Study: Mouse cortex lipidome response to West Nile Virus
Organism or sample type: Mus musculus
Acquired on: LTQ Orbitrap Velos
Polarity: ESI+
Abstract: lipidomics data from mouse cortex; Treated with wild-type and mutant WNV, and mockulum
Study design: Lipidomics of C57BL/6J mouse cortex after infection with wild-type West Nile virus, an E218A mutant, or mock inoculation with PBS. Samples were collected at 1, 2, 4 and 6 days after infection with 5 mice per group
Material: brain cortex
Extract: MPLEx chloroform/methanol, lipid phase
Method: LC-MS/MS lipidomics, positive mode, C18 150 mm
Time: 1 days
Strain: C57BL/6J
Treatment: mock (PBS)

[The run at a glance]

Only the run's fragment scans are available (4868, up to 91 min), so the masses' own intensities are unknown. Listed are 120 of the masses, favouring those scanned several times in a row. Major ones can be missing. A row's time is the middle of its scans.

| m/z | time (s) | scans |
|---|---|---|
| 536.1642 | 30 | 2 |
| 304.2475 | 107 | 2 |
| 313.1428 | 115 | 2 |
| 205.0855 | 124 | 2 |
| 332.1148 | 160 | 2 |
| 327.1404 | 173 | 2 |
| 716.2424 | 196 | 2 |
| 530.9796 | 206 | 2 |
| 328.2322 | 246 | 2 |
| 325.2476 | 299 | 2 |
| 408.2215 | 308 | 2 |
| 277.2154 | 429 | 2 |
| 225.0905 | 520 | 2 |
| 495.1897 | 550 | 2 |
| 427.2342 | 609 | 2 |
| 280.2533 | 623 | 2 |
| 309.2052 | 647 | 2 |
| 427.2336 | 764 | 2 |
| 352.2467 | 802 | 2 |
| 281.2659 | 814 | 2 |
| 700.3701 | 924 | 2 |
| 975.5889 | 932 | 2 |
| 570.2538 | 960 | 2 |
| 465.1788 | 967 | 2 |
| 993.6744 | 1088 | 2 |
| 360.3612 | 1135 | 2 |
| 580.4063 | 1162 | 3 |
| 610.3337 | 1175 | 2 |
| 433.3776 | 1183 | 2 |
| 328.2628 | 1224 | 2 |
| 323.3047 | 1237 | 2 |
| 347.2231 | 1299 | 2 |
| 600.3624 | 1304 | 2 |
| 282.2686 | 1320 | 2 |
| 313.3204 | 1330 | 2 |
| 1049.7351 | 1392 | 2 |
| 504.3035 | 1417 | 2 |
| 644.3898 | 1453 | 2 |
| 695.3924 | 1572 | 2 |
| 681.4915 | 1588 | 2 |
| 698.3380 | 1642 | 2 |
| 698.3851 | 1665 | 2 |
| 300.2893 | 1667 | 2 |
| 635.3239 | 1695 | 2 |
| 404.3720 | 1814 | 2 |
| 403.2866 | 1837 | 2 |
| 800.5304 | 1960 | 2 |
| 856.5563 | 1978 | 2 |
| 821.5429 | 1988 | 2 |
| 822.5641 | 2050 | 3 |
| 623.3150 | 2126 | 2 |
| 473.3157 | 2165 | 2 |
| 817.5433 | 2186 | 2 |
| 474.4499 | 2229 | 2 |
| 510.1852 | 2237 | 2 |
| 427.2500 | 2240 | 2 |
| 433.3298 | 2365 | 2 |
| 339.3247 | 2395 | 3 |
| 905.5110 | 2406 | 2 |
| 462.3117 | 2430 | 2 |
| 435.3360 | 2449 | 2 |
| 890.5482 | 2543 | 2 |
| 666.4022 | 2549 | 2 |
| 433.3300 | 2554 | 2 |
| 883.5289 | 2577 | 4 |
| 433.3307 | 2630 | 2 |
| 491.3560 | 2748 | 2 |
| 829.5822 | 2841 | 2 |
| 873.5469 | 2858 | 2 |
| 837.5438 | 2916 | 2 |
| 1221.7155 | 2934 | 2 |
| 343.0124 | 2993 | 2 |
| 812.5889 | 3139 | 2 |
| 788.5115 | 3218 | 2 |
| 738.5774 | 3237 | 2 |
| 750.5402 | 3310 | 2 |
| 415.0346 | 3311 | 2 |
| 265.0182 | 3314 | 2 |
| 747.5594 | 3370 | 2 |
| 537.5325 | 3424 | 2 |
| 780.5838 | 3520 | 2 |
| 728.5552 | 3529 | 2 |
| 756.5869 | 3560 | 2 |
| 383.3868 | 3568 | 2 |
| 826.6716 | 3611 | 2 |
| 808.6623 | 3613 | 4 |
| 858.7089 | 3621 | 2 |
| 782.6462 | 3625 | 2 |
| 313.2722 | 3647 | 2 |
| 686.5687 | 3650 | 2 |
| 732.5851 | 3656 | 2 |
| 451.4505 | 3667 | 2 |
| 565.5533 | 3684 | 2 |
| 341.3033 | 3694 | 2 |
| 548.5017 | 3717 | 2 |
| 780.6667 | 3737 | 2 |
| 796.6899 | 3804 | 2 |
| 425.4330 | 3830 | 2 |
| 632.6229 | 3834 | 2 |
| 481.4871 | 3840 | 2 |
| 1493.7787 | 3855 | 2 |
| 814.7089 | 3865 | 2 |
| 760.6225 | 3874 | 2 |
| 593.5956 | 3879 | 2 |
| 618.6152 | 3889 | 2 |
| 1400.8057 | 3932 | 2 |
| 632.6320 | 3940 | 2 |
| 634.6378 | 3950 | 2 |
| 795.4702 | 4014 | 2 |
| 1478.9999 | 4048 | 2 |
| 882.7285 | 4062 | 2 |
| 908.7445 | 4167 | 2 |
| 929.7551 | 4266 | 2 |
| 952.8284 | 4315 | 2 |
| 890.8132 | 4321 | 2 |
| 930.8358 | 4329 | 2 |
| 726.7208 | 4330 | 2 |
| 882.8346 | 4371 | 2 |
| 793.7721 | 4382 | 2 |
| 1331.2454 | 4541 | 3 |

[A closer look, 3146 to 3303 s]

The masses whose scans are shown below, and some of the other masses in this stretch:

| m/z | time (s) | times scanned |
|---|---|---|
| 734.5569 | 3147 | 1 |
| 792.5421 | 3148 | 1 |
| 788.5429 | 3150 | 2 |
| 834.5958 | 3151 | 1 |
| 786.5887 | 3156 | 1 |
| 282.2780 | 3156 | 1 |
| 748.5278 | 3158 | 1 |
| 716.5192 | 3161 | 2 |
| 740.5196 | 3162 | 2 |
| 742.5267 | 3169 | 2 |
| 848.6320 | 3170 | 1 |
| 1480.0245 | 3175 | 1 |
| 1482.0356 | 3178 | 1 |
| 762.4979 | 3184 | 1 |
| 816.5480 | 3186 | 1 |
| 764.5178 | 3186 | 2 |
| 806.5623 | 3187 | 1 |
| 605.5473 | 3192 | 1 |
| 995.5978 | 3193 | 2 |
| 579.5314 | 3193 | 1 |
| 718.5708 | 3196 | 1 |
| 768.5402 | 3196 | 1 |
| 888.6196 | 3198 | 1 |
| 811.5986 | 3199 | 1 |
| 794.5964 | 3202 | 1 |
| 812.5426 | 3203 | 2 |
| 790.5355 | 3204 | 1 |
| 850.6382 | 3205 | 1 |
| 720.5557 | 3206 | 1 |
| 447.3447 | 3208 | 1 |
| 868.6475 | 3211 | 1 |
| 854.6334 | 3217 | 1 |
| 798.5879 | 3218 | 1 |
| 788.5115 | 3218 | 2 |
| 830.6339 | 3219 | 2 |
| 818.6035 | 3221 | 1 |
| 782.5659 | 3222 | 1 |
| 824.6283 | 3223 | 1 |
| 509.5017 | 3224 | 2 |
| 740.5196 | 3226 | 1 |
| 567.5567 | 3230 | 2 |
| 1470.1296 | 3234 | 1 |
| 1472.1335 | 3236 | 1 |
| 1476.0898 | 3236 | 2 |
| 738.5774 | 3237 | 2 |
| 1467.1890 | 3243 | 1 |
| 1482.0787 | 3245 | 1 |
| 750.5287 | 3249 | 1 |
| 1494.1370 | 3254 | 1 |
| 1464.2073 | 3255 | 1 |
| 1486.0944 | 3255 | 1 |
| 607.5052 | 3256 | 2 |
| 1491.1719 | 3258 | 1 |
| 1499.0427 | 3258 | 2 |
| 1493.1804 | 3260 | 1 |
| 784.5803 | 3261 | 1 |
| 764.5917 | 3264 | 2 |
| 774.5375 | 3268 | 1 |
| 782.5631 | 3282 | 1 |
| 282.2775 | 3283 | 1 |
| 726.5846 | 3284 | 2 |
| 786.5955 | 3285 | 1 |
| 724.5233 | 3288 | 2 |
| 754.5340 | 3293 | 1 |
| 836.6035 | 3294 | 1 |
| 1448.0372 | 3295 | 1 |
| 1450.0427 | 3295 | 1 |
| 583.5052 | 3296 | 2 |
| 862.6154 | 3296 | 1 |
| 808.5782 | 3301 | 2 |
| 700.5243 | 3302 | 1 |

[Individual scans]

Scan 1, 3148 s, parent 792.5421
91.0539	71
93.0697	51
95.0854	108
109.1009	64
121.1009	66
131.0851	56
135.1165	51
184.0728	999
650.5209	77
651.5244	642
Precursor loses C2H8NO4P to 651.5244. Fragments with one fitting formula: 135.1165 C10H15+, 131.0851 C10H11+, 121.1009 C9H13+, 109.1009 C8H13+, 95.0854 C7H11+, 93.0697 C7H9+, 91.0539 C7H7+. Formula: undetermined. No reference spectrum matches.

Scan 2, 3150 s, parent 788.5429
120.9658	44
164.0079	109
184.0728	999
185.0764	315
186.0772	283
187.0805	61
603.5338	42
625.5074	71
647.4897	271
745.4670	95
Probably PS 36:2, C42H78NO10P, as [M+H]+. (p = 0.88).
Peak formulas, by exact mass: m/z 184.0728 C5H15NO4P+ | m/z 603.5338 C39H71O4+ | m/z 647.4897 C39H67O7+

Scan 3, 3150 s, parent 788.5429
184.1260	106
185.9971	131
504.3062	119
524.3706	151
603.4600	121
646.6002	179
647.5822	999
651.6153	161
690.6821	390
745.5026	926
Ion formula C42H79NO10P+; adduct and structure open. A better scan would help confirm this.

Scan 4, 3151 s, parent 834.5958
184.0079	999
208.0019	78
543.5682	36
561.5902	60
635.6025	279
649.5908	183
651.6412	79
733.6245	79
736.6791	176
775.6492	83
Best ion formula, uncertain: C48H85NO8P+. A better scan would help confirm this.

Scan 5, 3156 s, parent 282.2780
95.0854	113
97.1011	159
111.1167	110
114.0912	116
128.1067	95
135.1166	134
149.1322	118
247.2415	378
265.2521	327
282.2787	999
A weak lead: FA 18:1 amide, C18H35NO, [M+H]+. (p = 0.53).
Peak formulas, by exact mass: m/z 95.0854 C7H11+ | m/z 97.1011 C7H13+ | m/z 111.1167 C8H15+ | m/z 114.0912 C6H12NO+ | m/z 128.1067 C7H14NO+ | m/z 135.1166 C10H15+ | m/z 149.1322 C11H17+ | m/z 247.2415 C18H31+ loss of H2O + NH3 | m/z 265.2521 C18H33O+ loss of NH3 | m/z 282.2787 C18H36NO+ (precursor)

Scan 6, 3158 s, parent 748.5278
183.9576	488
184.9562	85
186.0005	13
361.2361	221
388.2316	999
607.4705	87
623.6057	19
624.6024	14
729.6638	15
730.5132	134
Best ion formula, uncertain: C43H75NO7P+. A better scan would help confirm this.

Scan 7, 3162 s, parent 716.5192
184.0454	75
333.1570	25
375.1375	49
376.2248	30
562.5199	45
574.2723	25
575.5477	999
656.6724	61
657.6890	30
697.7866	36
Ion formula C39H75NO8P+; adduct and structure open. A better scan would help confirm this.

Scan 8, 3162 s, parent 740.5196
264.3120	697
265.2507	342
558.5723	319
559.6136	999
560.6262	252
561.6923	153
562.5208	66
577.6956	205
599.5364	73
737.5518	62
Best ion formula, uncertain: C41H75NO8P+. Some main peaks are unassigned, so the spectrum may be mixed.

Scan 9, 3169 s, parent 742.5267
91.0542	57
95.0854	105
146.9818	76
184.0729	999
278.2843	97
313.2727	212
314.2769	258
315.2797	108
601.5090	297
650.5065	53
Best ion formula, uncertain: C41H75NO8P+. What was isolated is the M+2 isotope of that ion. (p = 0.50)

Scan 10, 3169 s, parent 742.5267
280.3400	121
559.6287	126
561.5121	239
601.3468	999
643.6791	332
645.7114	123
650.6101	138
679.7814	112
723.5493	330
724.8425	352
Best ion formula, uncertain: C41H75NO8P+. What was isolated is the M+2 isotope of that ion.

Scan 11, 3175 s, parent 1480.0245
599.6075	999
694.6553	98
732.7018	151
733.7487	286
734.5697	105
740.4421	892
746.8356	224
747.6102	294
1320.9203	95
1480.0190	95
Best ion formula, uncertain: C82H149N2O16P2+. Another ion of the same compound would help confirm this. Some main peaks are unassigned, so the spectrum may be mixed.

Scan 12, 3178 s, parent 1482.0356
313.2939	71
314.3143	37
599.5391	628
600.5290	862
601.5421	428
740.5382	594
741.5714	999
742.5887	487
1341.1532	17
Best ion formula, uncertain: C83H151O17P2+. A better scan would help confirm this. Some main peaks are unassigned, so the spectrum may be mixed.

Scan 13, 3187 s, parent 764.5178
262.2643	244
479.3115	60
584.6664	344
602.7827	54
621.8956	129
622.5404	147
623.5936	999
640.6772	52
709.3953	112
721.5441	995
Best ion formula, uncertain: C43H75NO8P+. A better scan would help confirm this. Some main peaks are unassigned, so the spectrum may be mixed.

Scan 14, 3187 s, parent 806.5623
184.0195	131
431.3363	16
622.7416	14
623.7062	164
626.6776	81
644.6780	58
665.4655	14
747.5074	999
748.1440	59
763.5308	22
Best ion formula, uncertain: C46H81NO8P+. A better scan would help confirm this. Some main peaks are unassigned, so the spectrum may be mixed.

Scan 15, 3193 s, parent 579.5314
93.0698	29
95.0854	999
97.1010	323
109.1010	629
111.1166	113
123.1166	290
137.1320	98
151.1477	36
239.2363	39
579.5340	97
Best ion formula, uncertain: C37H71O4+.
Peak formulas, by exact mass: m/z 95.0854 C7H11+ | m/z 97.1010 C7H13+ | m/z 109.1010 C8H13+ | m/z 111.1166 C8H15+ | m/z 123.1166 C9H15+ | m/z 137.1320 C10H17+ | m/z 579.5340 C37H71O4+ (precursor)

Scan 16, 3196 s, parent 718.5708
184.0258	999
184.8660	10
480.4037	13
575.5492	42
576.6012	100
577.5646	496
Best ion formula, uncertain: C40H81NO7P+. A better scan would help confirm this.

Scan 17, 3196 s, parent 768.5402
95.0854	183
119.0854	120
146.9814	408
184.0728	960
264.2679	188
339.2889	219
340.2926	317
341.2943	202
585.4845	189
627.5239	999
Precursor loses C2H8NO4P to 627.5239. Fragments with one fitting formula: 119.0854 C9H11+, 95.0854 C7H11+. Formula: undetermined. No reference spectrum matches.

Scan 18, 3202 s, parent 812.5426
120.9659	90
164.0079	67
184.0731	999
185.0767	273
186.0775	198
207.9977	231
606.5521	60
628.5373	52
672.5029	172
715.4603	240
Probably PS 38:4, C44H78NO10P, as [M+H]+. (p = 0.77).
Peak formulas, by exact mass: m/z 184.0731 C5H15NO4P+

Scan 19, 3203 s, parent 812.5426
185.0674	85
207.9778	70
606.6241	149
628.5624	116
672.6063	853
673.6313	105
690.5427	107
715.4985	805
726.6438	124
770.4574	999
Best ion formula, uncertain: C44H79NO10P+. A better scan would help confirm this. Some main peaks are unassigned, so the spectrum may be mixed.

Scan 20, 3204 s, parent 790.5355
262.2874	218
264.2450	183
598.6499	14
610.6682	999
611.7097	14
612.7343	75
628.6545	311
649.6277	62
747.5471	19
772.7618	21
Best ion formula, uncertain: C45H77NO8P+. A better scan would help confirm this. Some main peaks are unassigned, so the spectrum may be mixed.

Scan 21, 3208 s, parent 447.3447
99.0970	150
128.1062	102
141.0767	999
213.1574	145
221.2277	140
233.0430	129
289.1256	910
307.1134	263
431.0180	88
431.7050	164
Best ion formula, uncertain: C28H47O4+. A better scan would help confirm this. Some main peaks are unassigned, so the spectrum may be mixed.

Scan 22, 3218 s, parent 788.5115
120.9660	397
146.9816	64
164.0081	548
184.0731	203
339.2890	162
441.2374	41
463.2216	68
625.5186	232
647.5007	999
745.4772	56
Likely formula C43H76NO8P ([M+Na]+, ion C43H76NNaO8P+). (p = 0.83). Likely class: Glycerophospholipids.
Peak formulas, by exact mass: m/z 146.9816 C2H5NaO4P+ | m/z 164.0081 C2H8NNaO4P+ | m/z 339.2890 C21H39O3+ | m/z 745.4772 C41H71NaO8P+ loss of C2H5N

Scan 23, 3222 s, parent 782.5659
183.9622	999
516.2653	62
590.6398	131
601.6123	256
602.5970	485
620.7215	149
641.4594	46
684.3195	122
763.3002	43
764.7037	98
Best ion formula, uncertain: C44H81NO8P+.

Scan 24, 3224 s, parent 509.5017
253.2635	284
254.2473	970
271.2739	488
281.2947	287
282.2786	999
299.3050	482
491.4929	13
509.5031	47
[M+H]+ of C32H64N2O2; probably N-[2-(tetradecanoylamino)ethyl]hexadecanamide, CCCCCCCCCCCCCCCC(=O)NCCNC(=O)CCCCCCCCCCCCC or a near isomer. (p = 0.79). Likely class: Fatty Acyls.
Peak formulas, by exact mass: m/z 253.2635 C16H33N2+ | m/z 254.2473 C16H32NO+ | m/z 271.2739 C16H35N2O+ | m/z 281.2947 C18H37N2+ | m/z 282.2786 C18H36NO+ | m/z 299.3050 C18H39N2O+ | m/z 509.5031 C32H65N2O2+ (precursor)

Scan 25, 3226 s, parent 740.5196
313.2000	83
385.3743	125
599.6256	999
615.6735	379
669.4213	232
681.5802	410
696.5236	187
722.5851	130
Best ion formula, uncertain: C41H75NO8P+. A better scan would help confirm this. Some main peaks are unassigned, so the spectrum may be mixed.

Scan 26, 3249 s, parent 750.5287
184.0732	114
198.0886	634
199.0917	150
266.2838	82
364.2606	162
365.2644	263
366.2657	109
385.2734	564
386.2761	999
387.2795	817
Formula: undetermined. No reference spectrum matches.

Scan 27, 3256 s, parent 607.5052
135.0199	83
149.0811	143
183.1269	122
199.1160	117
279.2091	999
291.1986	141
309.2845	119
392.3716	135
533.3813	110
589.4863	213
Best ion formula, uncertain: C41H67O3+.

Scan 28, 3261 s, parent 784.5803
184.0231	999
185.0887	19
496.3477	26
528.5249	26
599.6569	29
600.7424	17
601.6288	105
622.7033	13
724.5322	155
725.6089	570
A weak lead: PC 36:3, C44H82NO8P, [M+H]+. (p = 0.61).
Peak formulas, by exact mass: m/z 184.0231 C7H6NO5+ | m/z 601.6288 C42H81O+

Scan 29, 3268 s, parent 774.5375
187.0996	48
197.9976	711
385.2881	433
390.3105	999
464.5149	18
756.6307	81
Best ion formula, uncertain: C45H77NO7P+. (p = 0.86). Likely class: Glycerophospholipids. A better scan would help confirm this.
Peak formulas, by exact mass: m/z 385.2881 C29H37+ | m/z 390.3105 C25H42O3+•

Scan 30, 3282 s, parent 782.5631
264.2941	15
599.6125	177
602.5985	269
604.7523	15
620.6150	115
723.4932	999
Probably PC 34:1, C42H82NO8P, as [M+Na]+. (p = 0.72).
Peak formulas, by exact mass: m/z 723.4932 C39H73NaO8P+ loss of C3H9N

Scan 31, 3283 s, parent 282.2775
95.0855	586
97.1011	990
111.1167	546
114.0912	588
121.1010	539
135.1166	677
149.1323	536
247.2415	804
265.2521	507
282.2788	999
A weak lead: FA 18:1 amide, C18H35NO, [M+H]+. (p = 0.53).
Peak formulas, by exact mass: m/z 95.0855 C7H11+ | m/z 97.1011 C7H13+ | m/z 111.1167 C8H15+ | m/z 114.0912 C6H12NO+ | m/z 121.1010 C9H13+ | m/z 135.1166 C10H15+ | m/z 149.1323 C11H17+ | m/z 247.2415 C18H31+ loss of H2O + NH3 | m/z 265.2521 C18H33O+ loss of NH3 | m/z 282.2788 C18H36NO+ (precursor)

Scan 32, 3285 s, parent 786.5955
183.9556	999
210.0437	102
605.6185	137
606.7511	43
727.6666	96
Best ion formula, uncertain: C44H85NO8P+. (p = 0.64).
Peak formulas, by exact mass: m/z 210.0437 C10H11O3P+•

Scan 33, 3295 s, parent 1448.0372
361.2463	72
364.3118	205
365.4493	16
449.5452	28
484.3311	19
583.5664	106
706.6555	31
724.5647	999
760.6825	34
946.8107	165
Best ion formula, uncertain: C82H149N2O14P2+. Another ion of the same compound would help confirm this. Some main peaks are unassigned, so the spectrum may be mixed.

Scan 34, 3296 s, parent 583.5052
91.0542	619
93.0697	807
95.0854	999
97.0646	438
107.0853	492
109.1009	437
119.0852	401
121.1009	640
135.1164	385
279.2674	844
Best ion formula, uncertain: C39H67O3+. (p = 0.51).
Peak formulas, by exact mass: m/z 91.0542 C7H7+ | m/z 93.0697 C7H9+ | m/z 95.0854 C7H11+ | m/z 97.0646 C6H9O+ | m/z 107.0853 C8H11+ | m/z 109.1009 C8H13+ | m/z 119.0852 C9H11+ | m/z 121.1009 C9H13+ | m/z 135.1164 C10H15+ | m/z 279.2674 C19H35O+

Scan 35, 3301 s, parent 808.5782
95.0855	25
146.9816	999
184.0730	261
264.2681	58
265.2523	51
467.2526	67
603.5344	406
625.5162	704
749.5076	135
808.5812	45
A weak lead: PC 36:2, C44H84NO8P, [M+Na]+. A better scan would help confirm this. (p = 0.64).
Peak formulas, by exact mass: m/z 146.9816 C2H5NaO4P+ | m/z 264.2681 C18H34N+ | m/z 265.2523 C18H33O+ | m/z 467.2526 C23H41NaO6P+ | m/z 749.5076 C41H75NaO8P+ loss of C3H9N | m/z 808.5812 C44H84NNaO8P+ (precursor)

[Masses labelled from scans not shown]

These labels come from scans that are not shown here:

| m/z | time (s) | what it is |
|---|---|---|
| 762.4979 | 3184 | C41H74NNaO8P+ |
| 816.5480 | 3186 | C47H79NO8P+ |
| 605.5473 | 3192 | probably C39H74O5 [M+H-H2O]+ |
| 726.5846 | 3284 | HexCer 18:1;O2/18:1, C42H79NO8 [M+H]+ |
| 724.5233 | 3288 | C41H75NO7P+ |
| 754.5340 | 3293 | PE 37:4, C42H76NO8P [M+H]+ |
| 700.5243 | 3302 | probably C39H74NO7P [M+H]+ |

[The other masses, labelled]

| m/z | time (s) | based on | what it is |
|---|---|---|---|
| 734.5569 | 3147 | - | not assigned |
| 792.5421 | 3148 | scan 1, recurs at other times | not assigned (perhaps background, or a peak's tail) |
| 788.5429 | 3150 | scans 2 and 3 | likely PS 36:2, C42H78NO10P [M+H]+ |
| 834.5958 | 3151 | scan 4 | tentatively C48H85NO8P+ |
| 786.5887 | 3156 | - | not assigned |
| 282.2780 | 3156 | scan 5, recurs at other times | tentatively FA 18:1 amide, C18H35NO [M+H]+, usually a lab contaminant (perhaps background, or a peak's tail) |
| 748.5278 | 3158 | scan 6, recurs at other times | tentatively C43H75NO7P+ (perhaps background, or a peak's tail) |
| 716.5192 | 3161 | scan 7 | probably C39H75NO8P+ |
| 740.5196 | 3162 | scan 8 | tentatively C41H75NO8P+ (the spectrum may be mixed) |
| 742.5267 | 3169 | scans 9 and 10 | perhaps an isotope peak of C41H75NO8P+ |
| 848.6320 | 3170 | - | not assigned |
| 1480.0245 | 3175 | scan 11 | tentatively C82H149N2O16P2+ (the spectrum may be mixed) |
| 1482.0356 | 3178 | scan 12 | tentatively C83H151O17P2+ (the spectrum may be mixed) |
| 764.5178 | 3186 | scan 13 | tentatively C43H75NO8P+ (the spectrum may be mixed) |
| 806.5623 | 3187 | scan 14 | tentatively C46H81NO8P+ (the spectrum may be mixed) |
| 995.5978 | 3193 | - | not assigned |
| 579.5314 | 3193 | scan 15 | tentatively C37H71O4+ |
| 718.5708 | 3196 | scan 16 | tentatively C40H81NO7P+ |
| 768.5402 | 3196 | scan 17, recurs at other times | not assigned (perhaps background, or a peak's tail) |
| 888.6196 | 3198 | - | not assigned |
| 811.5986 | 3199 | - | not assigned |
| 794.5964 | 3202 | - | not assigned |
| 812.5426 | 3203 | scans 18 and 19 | likely PS 38:4, C44H78NO10P [M+H]+ |
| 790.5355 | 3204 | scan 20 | tentatively C45H77NO8P+ (the spectrum may be mixed) |
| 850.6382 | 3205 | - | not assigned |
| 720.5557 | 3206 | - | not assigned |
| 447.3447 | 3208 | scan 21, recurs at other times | tentatively C28H47O4+ (the spectrum may be mixed) (perhaps background, or a peak's tail) |
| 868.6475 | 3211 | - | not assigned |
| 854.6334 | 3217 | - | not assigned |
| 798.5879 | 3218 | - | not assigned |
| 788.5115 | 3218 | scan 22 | probably C43H76NO8P [M+Na]+ |
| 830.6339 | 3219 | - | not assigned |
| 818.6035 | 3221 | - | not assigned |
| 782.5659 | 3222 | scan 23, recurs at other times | tentatively C44H81NO8P+ (perhaps background, or a peak's tail) |
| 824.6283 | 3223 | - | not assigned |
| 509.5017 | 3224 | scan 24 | likely N-[2-(tetradecanoylamino)ethyl]hexadecanamide or an isomer, C32H64N2O2 [M+H]+, usually a lab contaminant |
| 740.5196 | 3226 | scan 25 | tentatively C41H75NO8P+ (the spectrum may be mixed) |
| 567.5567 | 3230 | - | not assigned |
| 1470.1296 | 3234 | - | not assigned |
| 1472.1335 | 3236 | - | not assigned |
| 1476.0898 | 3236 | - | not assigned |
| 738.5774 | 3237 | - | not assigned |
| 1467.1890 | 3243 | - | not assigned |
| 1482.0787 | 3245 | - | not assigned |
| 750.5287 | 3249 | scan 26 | not assigned |
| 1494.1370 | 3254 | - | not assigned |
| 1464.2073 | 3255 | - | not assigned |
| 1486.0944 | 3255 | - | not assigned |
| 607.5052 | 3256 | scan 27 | tentatively C41H67O3+ |
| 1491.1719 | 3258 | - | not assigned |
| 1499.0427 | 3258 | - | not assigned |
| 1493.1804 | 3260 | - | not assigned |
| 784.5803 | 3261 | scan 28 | tentatively PC 36:3, C44H82NO8P [M+H]+ |
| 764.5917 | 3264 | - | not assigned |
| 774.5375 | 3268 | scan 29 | tentatively C45H77NO7P+ |
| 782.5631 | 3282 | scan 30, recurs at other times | likely PC 34:1, C42H82NO8P [M+Na]+ (perhaps background, or a peak's tail) |
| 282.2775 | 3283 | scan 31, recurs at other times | tentatively FA 18:1 amide, C18H35NO [M+H]+, usually a lab contaminant (perhaps background, or a peak's tail) |
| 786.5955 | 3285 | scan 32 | tentatively C44H85NO8P+ |
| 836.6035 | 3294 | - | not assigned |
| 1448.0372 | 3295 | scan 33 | tentatively C82H149N2O14P2+ (the spectrum may be mixed) |
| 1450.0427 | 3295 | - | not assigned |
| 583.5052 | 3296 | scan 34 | tentatively C39H67O3+ |
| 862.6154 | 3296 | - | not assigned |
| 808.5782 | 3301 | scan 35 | tentatively PC 36:2, C44H84NO8P [M+Na]+ |